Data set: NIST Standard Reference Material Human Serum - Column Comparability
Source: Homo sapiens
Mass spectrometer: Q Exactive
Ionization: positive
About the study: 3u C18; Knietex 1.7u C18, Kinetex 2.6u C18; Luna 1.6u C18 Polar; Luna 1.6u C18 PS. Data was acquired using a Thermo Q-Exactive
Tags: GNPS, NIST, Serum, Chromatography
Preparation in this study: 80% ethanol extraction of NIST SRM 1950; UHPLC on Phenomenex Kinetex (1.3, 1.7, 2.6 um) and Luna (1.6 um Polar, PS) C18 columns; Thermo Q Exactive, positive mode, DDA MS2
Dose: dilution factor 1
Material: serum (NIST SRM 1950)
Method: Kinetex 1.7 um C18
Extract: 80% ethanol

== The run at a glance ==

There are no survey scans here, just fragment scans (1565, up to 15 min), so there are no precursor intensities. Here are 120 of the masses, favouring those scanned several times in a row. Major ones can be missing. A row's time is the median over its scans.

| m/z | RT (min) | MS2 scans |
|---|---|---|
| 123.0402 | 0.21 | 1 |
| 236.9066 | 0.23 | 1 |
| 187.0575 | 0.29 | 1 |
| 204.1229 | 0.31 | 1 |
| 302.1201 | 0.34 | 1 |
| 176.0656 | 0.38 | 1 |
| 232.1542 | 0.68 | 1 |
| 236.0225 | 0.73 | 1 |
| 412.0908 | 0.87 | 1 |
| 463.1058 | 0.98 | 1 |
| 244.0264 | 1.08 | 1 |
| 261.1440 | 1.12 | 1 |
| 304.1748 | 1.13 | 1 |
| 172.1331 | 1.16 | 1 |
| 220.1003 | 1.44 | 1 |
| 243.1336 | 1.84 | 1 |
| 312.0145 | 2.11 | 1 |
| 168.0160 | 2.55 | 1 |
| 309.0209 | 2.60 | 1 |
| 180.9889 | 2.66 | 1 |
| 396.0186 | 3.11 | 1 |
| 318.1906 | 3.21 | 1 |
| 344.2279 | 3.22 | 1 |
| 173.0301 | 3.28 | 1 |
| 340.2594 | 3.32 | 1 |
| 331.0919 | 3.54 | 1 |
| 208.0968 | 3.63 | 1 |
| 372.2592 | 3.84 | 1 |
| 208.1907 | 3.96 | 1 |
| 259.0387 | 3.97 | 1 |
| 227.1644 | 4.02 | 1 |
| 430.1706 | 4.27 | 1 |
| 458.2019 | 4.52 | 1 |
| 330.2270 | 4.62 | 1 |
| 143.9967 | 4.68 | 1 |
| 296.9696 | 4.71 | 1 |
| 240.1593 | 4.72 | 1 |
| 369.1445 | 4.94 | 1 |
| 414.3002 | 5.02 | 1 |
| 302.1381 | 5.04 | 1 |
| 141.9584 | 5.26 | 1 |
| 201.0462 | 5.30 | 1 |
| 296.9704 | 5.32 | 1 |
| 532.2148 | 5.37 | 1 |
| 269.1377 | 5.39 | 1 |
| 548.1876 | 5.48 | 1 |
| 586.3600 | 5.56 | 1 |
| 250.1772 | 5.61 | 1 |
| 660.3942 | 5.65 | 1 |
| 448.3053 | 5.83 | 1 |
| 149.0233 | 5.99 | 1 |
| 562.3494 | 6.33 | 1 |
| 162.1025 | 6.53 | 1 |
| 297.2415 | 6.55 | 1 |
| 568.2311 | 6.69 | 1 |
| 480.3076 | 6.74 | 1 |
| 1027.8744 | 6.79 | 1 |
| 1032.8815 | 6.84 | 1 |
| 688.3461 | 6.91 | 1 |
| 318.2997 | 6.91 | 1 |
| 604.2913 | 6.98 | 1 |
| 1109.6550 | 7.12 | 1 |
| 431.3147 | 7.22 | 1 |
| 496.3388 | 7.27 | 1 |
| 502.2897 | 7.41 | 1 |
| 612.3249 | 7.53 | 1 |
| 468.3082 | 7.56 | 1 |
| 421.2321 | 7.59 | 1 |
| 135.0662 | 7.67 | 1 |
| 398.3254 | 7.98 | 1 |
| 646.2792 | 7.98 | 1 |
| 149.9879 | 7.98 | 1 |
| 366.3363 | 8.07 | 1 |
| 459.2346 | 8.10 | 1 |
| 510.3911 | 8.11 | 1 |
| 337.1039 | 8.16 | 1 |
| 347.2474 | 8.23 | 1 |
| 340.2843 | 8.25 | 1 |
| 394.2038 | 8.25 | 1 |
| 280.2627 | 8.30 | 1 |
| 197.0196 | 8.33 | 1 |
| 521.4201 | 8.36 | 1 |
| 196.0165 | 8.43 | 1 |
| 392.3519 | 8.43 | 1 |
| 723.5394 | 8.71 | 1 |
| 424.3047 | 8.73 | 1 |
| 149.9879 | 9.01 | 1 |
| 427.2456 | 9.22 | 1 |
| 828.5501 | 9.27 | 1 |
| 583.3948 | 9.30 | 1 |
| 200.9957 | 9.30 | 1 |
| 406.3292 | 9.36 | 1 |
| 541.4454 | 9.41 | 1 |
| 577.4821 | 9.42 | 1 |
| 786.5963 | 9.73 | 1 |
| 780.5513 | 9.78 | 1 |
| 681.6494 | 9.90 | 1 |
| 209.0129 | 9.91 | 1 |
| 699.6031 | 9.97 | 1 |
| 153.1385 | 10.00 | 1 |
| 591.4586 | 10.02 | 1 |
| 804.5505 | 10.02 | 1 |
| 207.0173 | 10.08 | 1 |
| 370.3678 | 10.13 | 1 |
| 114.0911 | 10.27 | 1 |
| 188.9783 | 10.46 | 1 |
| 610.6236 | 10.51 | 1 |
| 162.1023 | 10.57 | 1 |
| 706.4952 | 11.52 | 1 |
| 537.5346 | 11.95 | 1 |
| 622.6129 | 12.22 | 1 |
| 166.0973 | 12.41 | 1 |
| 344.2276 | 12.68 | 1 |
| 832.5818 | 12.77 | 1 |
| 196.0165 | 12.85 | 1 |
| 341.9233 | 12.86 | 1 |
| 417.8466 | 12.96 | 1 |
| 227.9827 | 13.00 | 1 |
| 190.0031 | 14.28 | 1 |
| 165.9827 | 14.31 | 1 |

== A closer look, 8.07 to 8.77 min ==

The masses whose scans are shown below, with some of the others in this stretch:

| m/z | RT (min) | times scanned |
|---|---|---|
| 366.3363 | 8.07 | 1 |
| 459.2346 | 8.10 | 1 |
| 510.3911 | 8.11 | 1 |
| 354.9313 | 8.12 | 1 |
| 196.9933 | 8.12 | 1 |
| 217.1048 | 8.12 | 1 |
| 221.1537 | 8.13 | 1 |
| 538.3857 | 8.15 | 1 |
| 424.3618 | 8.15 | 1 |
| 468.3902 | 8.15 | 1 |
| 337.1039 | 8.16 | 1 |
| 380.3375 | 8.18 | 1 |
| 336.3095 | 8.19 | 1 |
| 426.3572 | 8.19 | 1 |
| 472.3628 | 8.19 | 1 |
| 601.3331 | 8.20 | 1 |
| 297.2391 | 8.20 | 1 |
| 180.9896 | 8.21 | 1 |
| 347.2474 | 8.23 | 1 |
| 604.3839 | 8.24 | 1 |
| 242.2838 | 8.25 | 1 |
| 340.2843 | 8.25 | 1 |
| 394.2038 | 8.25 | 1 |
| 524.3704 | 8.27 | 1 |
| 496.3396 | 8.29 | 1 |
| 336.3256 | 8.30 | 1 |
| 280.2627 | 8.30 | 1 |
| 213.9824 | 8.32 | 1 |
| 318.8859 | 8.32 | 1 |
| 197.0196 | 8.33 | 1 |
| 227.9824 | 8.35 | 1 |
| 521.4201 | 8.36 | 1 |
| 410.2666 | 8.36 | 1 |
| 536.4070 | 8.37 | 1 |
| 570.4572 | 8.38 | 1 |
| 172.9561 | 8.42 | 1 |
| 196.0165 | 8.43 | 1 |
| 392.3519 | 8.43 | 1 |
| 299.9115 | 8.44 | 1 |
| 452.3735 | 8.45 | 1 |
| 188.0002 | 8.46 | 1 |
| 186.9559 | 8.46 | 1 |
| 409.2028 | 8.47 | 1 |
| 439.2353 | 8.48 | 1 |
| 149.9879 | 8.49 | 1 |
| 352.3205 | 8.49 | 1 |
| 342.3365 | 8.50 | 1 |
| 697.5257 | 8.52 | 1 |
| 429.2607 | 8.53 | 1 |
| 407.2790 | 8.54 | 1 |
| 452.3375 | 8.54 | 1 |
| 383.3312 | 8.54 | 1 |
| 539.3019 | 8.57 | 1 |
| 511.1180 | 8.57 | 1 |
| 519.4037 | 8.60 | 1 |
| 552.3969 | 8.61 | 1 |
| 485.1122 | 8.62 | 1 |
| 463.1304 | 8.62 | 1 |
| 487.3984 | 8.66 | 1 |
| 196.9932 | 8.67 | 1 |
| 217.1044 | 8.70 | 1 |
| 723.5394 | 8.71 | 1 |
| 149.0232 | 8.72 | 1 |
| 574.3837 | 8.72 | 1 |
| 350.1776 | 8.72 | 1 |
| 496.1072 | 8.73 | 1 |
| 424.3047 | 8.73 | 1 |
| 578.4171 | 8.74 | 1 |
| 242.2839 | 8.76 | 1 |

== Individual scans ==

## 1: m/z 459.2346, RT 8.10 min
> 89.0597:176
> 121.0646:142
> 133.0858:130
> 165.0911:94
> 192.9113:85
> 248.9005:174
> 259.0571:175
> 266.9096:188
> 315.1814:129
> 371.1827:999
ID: Ion formula probably C24H36NaO7+. (p = 0.66).
Peak assignments:
m/z 371.1827 C20H28NaO5+
m/z 315.1814 C16H27O6+
m/z 259.0571 C12H12NaO5+
m/z 165.0911 C10H13O2+
m/z 121.0646 C8H9O+

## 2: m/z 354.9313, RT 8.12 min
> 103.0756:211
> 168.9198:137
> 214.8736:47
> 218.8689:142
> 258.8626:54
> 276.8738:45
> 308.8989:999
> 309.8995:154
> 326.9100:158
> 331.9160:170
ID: Likely inorganic or metal-containing ion. (p = 0.80)

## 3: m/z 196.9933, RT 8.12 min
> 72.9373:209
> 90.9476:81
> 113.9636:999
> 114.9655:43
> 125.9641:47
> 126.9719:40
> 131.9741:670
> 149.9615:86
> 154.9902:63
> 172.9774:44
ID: Likely inorganic or metal-containing ion. (p = 0.80)

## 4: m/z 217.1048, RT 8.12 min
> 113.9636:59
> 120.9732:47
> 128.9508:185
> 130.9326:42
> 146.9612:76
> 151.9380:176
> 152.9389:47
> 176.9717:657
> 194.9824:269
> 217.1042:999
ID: Likely inorganic or metal-containing ion. (p = 0.80)

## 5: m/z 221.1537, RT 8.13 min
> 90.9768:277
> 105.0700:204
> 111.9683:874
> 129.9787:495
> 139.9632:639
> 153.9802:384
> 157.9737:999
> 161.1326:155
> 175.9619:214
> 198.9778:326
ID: Ion formula probably C14H21O2+. This spectrum alone may not be enough to confirm it. Much of the strong signal is not assigned to this ion.

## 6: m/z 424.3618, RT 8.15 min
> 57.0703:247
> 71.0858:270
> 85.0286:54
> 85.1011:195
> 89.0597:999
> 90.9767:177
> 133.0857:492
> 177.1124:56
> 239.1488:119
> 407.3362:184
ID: Tentatively Laureth-5, CCCCCCCCCCCCOCCOCCOCCOCCOCCO or a related isomer (C22H46O6, [M+NH4]+). (p = 0.68). Class: Organooxygen compounds.
Peak assignments:
m/z 407.3362 C22H47O6+
m/z 239.1488 C10H23O6+
m/z 85.1011 C6H13+
m/z 85.0286 C4H5O2+
m/z 71.0858 C5H11+
m/z 57.0703 C4H9+

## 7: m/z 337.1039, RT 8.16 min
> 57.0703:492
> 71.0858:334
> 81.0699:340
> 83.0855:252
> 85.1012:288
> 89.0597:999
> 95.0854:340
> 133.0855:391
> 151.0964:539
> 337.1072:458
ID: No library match. Formula candidates: C13H22O8P+ 0.40; C18H18NaO5+ 0.10. Low-mass fragments fit 95.0854 C7H11+, 89.0597 C4H9O2+, 85.1012 C6H13+, 83.0855 C6H11+, 81.0699 C6H9+, 71.0858 C5H11+, 57.0703 C4H9+. Often a marker: 89.0597 (polyethylene glycol unit); isomers are possible.

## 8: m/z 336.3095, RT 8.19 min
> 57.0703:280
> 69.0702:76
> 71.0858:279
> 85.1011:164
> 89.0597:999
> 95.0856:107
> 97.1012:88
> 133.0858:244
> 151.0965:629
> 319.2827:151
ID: Likely Triethylene Glycol Monododecyl Ether, CCCCCCCCCCCCOCCOCCOCCO or a close isomer (C18H38O4, [M+NH4]+). (p = 0.79). Class: Organooxygen compounds.
Peak assignments:
m/z 151.0965 C6H15O4+
m/z 97.1012 C7H13+
m/z 95.0856 C7H11+
m/z 85.1011 C6H13+
m/z 71.0858 C5H11+
m/z 69.0702 C5H9+
m/z 57.0703 C4H9+

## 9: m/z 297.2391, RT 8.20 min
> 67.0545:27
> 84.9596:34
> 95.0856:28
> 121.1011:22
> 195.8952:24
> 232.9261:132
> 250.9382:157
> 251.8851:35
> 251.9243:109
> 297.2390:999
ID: Composition C16H34NaO3+; not identified further. This ion alone may not settle the call.

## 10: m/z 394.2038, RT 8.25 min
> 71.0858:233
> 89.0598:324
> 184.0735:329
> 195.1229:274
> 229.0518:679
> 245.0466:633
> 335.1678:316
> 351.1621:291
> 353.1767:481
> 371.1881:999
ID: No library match. Formula: undetermined. Low-mass fragments fit 89.0598 C4H9O2+, 71.0858 C5H11+. Often a marker: 89.0598 (polyethylene glycol unit); isomers are possible.

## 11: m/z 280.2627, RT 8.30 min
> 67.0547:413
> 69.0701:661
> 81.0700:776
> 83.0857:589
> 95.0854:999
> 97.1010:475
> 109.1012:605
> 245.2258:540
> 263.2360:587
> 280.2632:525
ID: Tentatively the lipid FA 18:2 amide (C18H33NO, [M+H]+). (p = 0.66).
Peak assignments:
m/z 280.2632 C18H34NO+ (precursor)
m/z 263.2360 C18H31O+
m/z 245.2258 C18H29+
m/z 109.1012 C8H13+
m/z 97.1010 C7H13+
m/z 95.0854 C7H11+
m/z 83.0857 C6H11+
m/z 81.0700 C6H9+
m/z 69.0701 C5H9+
m/z 67.0547 C5H7+

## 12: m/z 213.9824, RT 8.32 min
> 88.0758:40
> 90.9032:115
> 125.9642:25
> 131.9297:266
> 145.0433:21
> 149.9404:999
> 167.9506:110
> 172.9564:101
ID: Likely inorganic or metal-containing ion. (p = 0.80)

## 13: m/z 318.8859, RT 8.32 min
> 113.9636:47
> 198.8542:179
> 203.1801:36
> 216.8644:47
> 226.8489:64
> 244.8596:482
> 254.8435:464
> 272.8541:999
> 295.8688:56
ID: Likely inorganic or metal-containing ion. (p = 0.80)

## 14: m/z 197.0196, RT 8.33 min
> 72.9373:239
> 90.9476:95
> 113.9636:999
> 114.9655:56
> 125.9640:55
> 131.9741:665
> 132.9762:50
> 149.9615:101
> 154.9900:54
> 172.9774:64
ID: Likely inorganic or metal-containing ion. (p = 0.80)

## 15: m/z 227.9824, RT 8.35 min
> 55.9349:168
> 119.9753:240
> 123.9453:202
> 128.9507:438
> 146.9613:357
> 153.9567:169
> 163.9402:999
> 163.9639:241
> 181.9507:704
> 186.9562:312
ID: Likely inorganic or metal-containing ion. (p = 0.80)

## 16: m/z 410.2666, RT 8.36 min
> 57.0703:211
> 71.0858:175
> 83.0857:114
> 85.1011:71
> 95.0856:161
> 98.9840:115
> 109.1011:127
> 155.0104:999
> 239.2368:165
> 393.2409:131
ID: Tentatively CPA(16:0/0:0), CCCCCCCCCCCCCCCC(=O)OCC1COP(=O)(O)O1 or a related isomer (C19H37O6P, [M+NH4]+). (p = 0.52). Class: Glycerophospholipids.
Ranked candidates for C19H37O6P [M+NH4]+:
CPA(16:0/0:0), CCCCCCCCCCCCCCCC(=O)OCC1COP(=O)(O)O1, p=0.40
something else, p=0.60
Peak assignments:
m/z 393.2409 C19H38O6P+
m/z 239.2368 C16H31O+
m/z 155.0104 C3H8O5P+
m/z 109.1011 C8H13+
m/z 98.9840 H4O4P+
m/z 95.0856 C7H11+
m/z 85.1011 C6H13+
m/z 83.0857 C6H11+
m/z 71.0858 C5H11+
m/z 57.0703 C4H9+

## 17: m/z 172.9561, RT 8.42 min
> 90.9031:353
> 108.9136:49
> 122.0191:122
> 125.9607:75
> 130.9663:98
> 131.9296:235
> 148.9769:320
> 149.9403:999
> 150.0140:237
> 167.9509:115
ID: Likely inorganic or metal-containing ion. (p = 0.80)

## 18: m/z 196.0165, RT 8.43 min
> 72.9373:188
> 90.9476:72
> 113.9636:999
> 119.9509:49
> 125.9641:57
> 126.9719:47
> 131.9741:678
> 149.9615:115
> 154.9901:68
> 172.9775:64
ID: Likely inorganic or metal-containing ion. (p = 0.80)

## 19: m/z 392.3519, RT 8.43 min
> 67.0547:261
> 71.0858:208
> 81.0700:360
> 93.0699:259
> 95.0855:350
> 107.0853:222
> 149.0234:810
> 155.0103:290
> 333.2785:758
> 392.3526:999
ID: Composition C25H46NO2+; not identified further. (p = 0.97).
Peak assignments:
m/z 392.3526 C25H46NO2+ (precursor)
m/z 333.2785 C22H37O2+
m/z 107.0853 C8H11+
m/z 95.0855 C7H11+
m/z 93.0699 C7H9+
m/z 81.0700 C6H9+
m/z 71.0858 C5H11+
m/z 67.0547 C5H7+

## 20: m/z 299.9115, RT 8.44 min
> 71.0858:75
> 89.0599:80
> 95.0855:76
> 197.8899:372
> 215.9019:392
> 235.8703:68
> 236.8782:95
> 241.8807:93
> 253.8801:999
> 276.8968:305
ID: Likely inorganic or metal-containing ion. (p = 0.80)

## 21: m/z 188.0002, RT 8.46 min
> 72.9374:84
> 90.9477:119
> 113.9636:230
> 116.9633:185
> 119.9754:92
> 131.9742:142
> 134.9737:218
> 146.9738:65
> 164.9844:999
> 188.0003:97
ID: Likely inorganic or metal-containing ion. (p = 0.80)

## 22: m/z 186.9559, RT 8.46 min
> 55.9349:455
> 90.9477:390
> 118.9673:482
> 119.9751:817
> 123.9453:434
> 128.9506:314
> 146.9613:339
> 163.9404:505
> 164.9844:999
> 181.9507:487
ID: Likely inorganic or metal-containing ion. (p = 0.80)

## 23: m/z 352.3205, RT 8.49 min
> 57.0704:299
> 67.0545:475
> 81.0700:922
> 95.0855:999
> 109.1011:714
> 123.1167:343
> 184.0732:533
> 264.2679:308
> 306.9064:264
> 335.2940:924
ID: Ion C22H42NO2+; neutral C22H41NO2, RDBE 3; structure open.
Peak assignments:
m/z 335.2940 C22H39O2+
m/z 264.2679 C18H34N+
m/z 123.1167 C9H15+
m/z 109.1011 C8H13+
m/z 95.0855 C7H11+
m/z 81.0700 C6H9+
m/z 67.0545 C5H7+
m/z 57.0704 C4H9+

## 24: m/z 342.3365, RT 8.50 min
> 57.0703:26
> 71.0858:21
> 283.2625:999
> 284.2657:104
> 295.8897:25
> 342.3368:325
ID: Tentatively hexadecanoylcholine, CCCCCCCCCCCCCCCC(=O)OCC[N+](C)(C)C or a related isomer (C21H44NO2, [M]+). (p = 0.67). Class: Organonitrogen compounds.
Peak assignments:
m/z 342.3368 C21H44NO2+ (precursor)
m/z 283.2625 C18H35O2+

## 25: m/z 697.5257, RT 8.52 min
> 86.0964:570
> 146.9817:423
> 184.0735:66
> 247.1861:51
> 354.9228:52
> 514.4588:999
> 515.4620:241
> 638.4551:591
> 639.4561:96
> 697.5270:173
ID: Lipid SM 32:1;O2 (C37H75N2O6P, [M+Na]+); chains and positions are not fixed. (p = 0.98).
Peak assignments:
m/z 697.5270 C37H75N2NaO6P+ (precursor)
m/z 514.4588 C32H61NNaO2+
m/z 146.9817 C2H5NaO4P+
m/z 86.0964 C5H12N+

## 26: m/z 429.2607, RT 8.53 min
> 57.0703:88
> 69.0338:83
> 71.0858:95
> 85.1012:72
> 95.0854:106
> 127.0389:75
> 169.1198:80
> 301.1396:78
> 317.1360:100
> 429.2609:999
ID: C24H38NaO5+; most likely C24H38O5 as [M+Na]+. No structure assigned. (p = 0.96).
Peak assignments:
m/z 429.2609 C24H38NaO5+ (precursor)
m/z 317.1360 C16H22NaO5+
m/z 301.1396 C16H22NaO4+
m/z 169.1198 C8H18NaO2+
m/z 127.0389 C6H7O3+
m/z 95.0854 C7H11+
m/z 85.1012 C6H13+
m/z 71.0858 C5H11+
m/z 69.0338 C4H5O+
m/z 57.0703 C4H9+

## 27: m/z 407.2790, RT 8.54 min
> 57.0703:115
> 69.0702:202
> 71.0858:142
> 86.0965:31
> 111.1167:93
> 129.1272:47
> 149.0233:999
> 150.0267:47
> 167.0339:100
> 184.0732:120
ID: Comes out with scan 26, and together they fit one molecule, C24H38O5, as [M+Na]+ there and [M+H]+ here. The ion is then C24H39O5+.
Peak assignments:
m/z 167.0339 C8H7O4+
m/z 149.0233 C8H5O3+
m/z 129.1272 C8H17O+
m/z 111.1167 C8H15+
m/z 71.0858 C5H11+
m/z 69.0702 C5H9+
m/z 57.0703 C4H9+

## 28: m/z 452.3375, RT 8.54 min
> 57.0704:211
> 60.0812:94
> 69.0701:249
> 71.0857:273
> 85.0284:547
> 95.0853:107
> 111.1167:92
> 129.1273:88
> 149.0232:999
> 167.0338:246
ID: [M+H]+ of CAR 19:3;O, C26H45NO5 (rule-based lipid annotation). The places of the oxygens and of any double bond are not determined.
Peak assignments:
m/z 167.0338 C8H7O4+
m/z 149.0232 C8H5O3+
m/z 129.1273 C8H17O+
m/z 111.1167 C8H15+
m/z 95.0853 C7H11+
m/z 85.0284 C4H5O2+
m/z 71.0857 C5H11+
m/z 69.0701 C5H9+
m/z 60.0812 C3H10N+
m/z 57.0704 C4H9+

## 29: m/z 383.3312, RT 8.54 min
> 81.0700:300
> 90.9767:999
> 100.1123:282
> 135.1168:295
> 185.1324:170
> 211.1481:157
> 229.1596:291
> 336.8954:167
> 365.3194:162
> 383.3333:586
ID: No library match. Formula: undetermined. Low-mass fragments fit 135.1168 C10H15+, 100.1123 C6H14N+, 81.0700 C6H9+.

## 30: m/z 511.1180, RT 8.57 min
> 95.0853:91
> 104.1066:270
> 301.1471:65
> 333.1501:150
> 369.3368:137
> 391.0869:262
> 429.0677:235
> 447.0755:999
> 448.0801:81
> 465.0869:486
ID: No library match. Formula: undetermined. Low-mass fragments fit 104.1066 C5H14NO+, 95.0853 C7H11+. Often a marker: 104.1066 (choline); isomers are possible.

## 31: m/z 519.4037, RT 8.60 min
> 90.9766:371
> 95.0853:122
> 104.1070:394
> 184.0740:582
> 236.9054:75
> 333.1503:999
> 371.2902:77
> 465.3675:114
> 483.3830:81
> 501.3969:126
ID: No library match. Formula: undetermined. Low-mass fragments fit 104.1070 C5H14NO+, 95.0853 C7H11+. Often a marker: 104.1070 (choline); isomers are possible.

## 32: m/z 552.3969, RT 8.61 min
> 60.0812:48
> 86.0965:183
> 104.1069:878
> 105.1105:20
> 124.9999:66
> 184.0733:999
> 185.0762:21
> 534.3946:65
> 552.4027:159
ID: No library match. Formula: undetermined. Low-mass fragments fit 104.1069 C5H14NO+, 86.0965 C5H12N+. Often a marker: 104.1069 (choline); isomers are possible.

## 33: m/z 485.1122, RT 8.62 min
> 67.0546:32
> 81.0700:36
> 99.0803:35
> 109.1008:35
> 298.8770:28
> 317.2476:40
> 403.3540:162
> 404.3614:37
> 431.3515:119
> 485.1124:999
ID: Ion formula probably C23H21F3N2NaO3S+. This ion alone may not settle the call.

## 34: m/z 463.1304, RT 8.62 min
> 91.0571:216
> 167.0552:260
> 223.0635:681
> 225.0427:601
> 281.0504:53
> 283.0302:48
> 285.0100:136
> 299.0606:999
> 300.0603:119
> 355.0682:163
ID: Likely siloxane background ion. (p = 0.99)

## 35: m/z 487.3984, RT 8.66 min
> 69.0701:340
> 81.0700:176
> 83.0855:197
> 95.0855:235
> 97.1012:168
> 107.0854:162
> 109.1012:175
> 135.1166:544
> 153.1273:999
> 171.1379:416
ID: C28H55O6+; most likely C28H54O6 as [M+H]+. No structure assigned. (p = 0.95). Class: Fatty Acyls.
Ranked candidates for C28H54O6 [M+H]+:
CCCCCCCCC(O)C(CCCCCCCC(=O)O)OC(=O)CC(C)CCCC(C)(C)O, p=0.14
CCCCCCCCC(OC(=O)CC(C)CCCC(C)(C)O)C(O)CCCCCCCC(=O)O, p=0.08
something else, p=0.78
Peak assignments:
m/z 171.1379 C10H19O2+
m/z 153.1273 C10H17O+
m/z 135.1166 C10H15+
m/z 109.1012 C8H13+
m/z 107.0854 C8H11+
m/z 97.1012 C7H13+
m/z 95.0855 C7H11+
m/z 83.0855 C6H11+
m/z 81.0700 C6H9+
m/z 69.0701 C5H9+

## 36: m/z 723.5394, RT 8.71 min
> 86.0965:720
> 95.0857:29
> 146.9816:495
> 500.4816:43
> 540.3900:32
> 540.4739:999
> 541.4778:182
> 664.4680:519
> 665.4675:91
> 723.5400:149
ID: C39H77N2NaO6P+; most likely C39H77N2O6P as [M+Na]+. No structure assigned. (p = 0.98). Class: Sphingolipids.
Peak assignments:
m/z 723.5400 C39H77N2NaO6P+ (precursor)
m/z 664.4680 C36H68NNaO6P+
m/z 540.4739 C34H63NNaO2+
m/z 146.9816 C2H5NaO4P+
m/z 86.0965 C5H12N+

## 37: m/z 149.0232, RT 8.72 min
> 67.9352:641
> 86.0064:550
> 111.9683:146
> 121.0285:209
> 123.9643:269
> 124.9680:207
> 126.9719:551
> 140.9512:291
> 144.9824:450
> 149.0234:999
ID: Composition C8H5O3+; not identified further. This scan alone may not settle the call. Much of the strong signal is not assigned to this ion.

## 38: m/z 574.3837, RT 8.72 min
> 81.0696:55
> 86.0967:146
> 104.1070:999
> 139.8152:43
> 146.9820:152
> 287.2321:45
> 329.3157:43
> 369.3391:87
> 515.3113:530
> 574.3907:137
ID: C28H58NNaO7P+; most likely C28H58NO7P as [M+Na]+. No structure assigned. (p = 0.98). Class: Glycerophospholipids.
Peak assignments:
m/z 574.3907 C28H58NNaO7P+ (precursor)
m/z 515.3113 C25H49NaO7P+
m/z 146.9820 C2H5NaO4P+
m/z 104.1070 C5H14NO+
m/z 86.0967 C5H12N+
m/z 81.0696 C6H9+

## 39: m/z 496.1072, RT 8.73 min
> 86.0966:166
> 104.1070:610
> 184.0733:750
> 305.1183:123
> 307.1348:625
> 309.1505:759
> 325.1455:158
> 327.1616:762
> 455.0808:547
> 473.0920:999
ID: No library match. Formula: undetermined. Low-mass fragments fit 104.1070 C5H14NO+, 86.0966 C5H12N+. Often a marker: 104.1070 (choline); isomers are possible.

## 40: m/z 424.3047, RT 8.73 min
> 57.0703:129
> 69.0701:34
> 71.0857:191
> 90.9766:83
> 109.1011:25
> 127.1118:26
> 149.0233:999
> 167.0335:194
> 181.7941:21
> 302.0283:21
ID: C24H42NO5+; most likely C24H38O5 as [M+NH4]+. No structure assigned. (p = 0.97). Class: Benzene and substituted derivatives.
Peak assignments:
m/z 167.0335 C8H7O4+
m/z 149.0233 C8H5O3+
m/z 71.0857 C5H11+
m/z 57.0703 C4H9+

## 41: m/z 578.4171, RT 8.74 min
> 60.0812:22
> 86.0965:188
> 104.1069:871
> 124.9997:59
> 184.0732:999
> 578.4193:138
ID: [M+H]+ of LPC 22:1, C30H60NO7P (rule-based lipid annotation). Double-bond position and branching are not determined.
Peak assignments:
m/z 578.4193 C30H61NO7P+ (precursor)
m/z 184.0732 C5H15NO4P+
m/z 124.9997 C2H6O4P+
m/z 104.1069 C5H14NO+
m/z 86.0965 C5H12N+

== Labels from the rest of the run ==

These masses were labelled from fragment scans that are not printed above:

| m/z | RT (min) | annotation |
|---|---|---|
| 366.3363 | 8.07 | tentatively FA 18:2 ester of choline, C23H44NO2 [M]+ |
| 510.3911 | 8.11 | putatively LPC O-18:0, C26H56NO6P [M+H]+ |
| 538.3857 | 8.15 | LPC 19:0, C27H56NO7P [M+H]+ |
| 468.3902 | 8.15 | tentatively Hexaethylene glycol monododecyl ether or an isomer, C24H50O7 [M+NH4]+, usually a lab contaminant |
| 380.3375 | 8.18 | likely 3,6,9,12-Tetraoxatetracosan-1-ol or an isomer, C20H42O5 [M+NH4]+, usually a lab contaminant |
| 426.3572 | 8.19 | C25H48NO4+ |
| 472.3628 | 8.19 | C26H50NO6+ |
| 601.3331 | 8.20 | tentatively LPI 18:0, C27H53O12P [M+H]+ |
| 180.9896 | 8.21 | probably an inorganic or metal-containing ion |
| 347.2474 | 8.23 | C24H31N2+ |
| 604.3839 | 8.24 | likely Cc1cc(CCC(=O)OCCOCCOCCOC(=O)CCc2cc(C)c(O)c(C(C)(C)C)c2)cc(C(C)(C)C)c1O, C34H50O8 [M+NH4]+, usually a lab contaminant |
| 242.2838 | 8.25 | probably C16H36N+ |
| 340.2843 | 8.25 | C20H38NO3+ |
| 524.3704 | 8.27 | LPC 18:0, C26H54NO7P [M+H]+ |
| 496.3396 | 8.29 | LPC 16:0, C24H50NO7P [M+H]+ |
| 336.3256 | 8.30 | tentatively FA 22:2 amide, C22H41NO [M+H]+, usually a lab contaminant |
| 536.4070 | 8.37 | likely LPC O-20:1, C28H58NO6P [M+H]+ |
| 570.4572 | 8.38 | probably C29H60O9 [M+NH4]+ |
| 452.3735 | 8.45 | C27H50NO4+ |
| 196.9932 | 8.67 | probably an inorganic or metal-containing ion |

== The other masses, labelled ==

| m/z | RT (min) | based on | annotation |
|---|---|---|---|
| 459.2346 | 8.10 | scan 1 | tentatively C24H36NaO7+ |
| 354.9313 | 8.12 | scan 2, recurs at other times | probably an inorganic or metal-containing ion (perhaps background, or a peak's tail) |
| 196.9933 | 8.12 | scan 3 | probably an inorganic or metal-containing ion |
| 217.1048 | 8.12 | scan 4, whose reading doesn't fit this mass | no label |
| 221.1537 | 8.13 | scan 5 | tentatively C14H21O2+ (the spectrum may be mixed) |
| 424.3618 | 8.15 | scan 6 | tentatively Laureth-5 or an isomer, C22H46O6 [M+NH4]+, usually a lab contaminant |
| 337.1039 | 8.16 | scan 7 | no label |
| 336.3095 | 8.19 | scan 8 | likely Triethylene Glycol Monododecyl Ether or an isomer, C18H38O4 [M+NH4]+, usually a lab contaminant |
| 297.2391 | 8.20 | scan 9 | probably C16H34NaO3+ |
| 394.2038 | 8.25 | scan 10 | no label |
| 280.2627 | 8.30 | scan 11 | tentatively FA 18:2 amide, C18H33NO [M+H]+ |
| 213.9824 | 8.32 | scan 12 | probably an inorganic or metal-containing ion |
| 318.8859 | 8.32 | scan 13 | probably an inorganic or metal-containing ion |
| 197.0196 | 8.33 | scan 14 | probably an inorganic or metal-containing ion |
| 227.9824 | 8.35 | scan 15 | probably an inorganic or metal-containing ion |
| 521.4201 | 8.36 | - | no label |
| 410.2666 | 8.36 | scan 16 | tentatively CPA(16:0/0:0) or an isomer, C19H37O6P [M+NH4]+ |
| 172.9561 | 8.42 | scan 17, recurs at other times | probably an inorganic or metal-containing ion (perhaps background, or a peak's tail) |
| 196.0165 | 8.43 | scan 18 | probably an inorganic or metal-containing ion |
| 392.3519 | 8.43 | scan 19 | C25H46NO2+ |
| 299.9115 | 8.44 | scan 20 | probably an inorganic or metal-containing ion |
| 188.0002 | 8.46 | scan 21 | probably an inorganic or metal-containing ion |
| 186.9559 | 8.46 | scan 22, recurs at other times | probably an inorganic or metal-containing ion (perhaps background, or a peak's tail) |
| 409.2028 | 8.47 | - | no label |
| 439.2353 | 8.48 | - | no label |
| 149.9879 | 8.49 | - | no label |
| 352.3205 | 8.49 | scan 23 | C22H42NO2+ |
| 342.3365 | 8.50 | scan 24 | tentatively hexadecanoylcholine or an isomer, C21H44NO2 [M]+ |
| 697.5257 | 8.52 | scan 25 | SM 32:1;O2, C37H75N2O6P [M+Na]+ |
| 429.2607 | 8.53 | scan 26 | probably C24H38O5 [M+Na]+ |
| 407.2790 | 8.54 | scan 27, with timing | probably [M+H]+ of the molecule that gives 429.2607 (C24H38O5) |
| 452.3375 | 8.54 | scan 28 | CAR 19:3;O, C26H45NO5 [M+H]+ |
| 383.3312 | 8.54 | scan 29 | no label |
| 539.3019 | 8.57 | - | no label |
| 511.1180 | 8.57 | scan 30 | no label |
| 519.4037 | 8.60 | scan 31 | no label |
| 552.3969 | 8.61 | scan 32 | no label |
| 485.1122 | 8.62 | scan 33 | tentatively C23H21F3N2NaO3S+ |
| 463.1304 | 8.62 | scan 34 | probably a siloxane background ion |
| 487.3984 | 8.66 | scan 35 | probably C28H54O6 [M+H]+ |
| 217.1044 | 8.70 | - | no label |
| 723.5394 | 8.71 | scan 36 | probably C39H77N2O6P [M+Na]+ |
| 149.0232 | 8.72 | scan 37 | probably C8H5O3+ (the spectrum may be mixed) |
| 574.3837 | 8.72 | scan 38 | probably C28H58NO7P [M+Na]+ |
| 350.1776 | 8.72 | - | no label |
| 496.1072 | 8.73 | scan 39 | no label |
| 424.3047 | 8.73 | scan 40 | probably C24H38O5 [M+NH4]+ |
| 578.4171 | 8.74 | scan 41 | LPC 22:1, C30H60NO7P [M+H]+ |
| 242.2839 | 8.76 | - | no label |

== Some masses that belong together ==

- At 8.53 min, 2 masses probably come from one molecule, C24H38O5: 429.2607 [M+Na]+ and 407.2790 [M+H]+.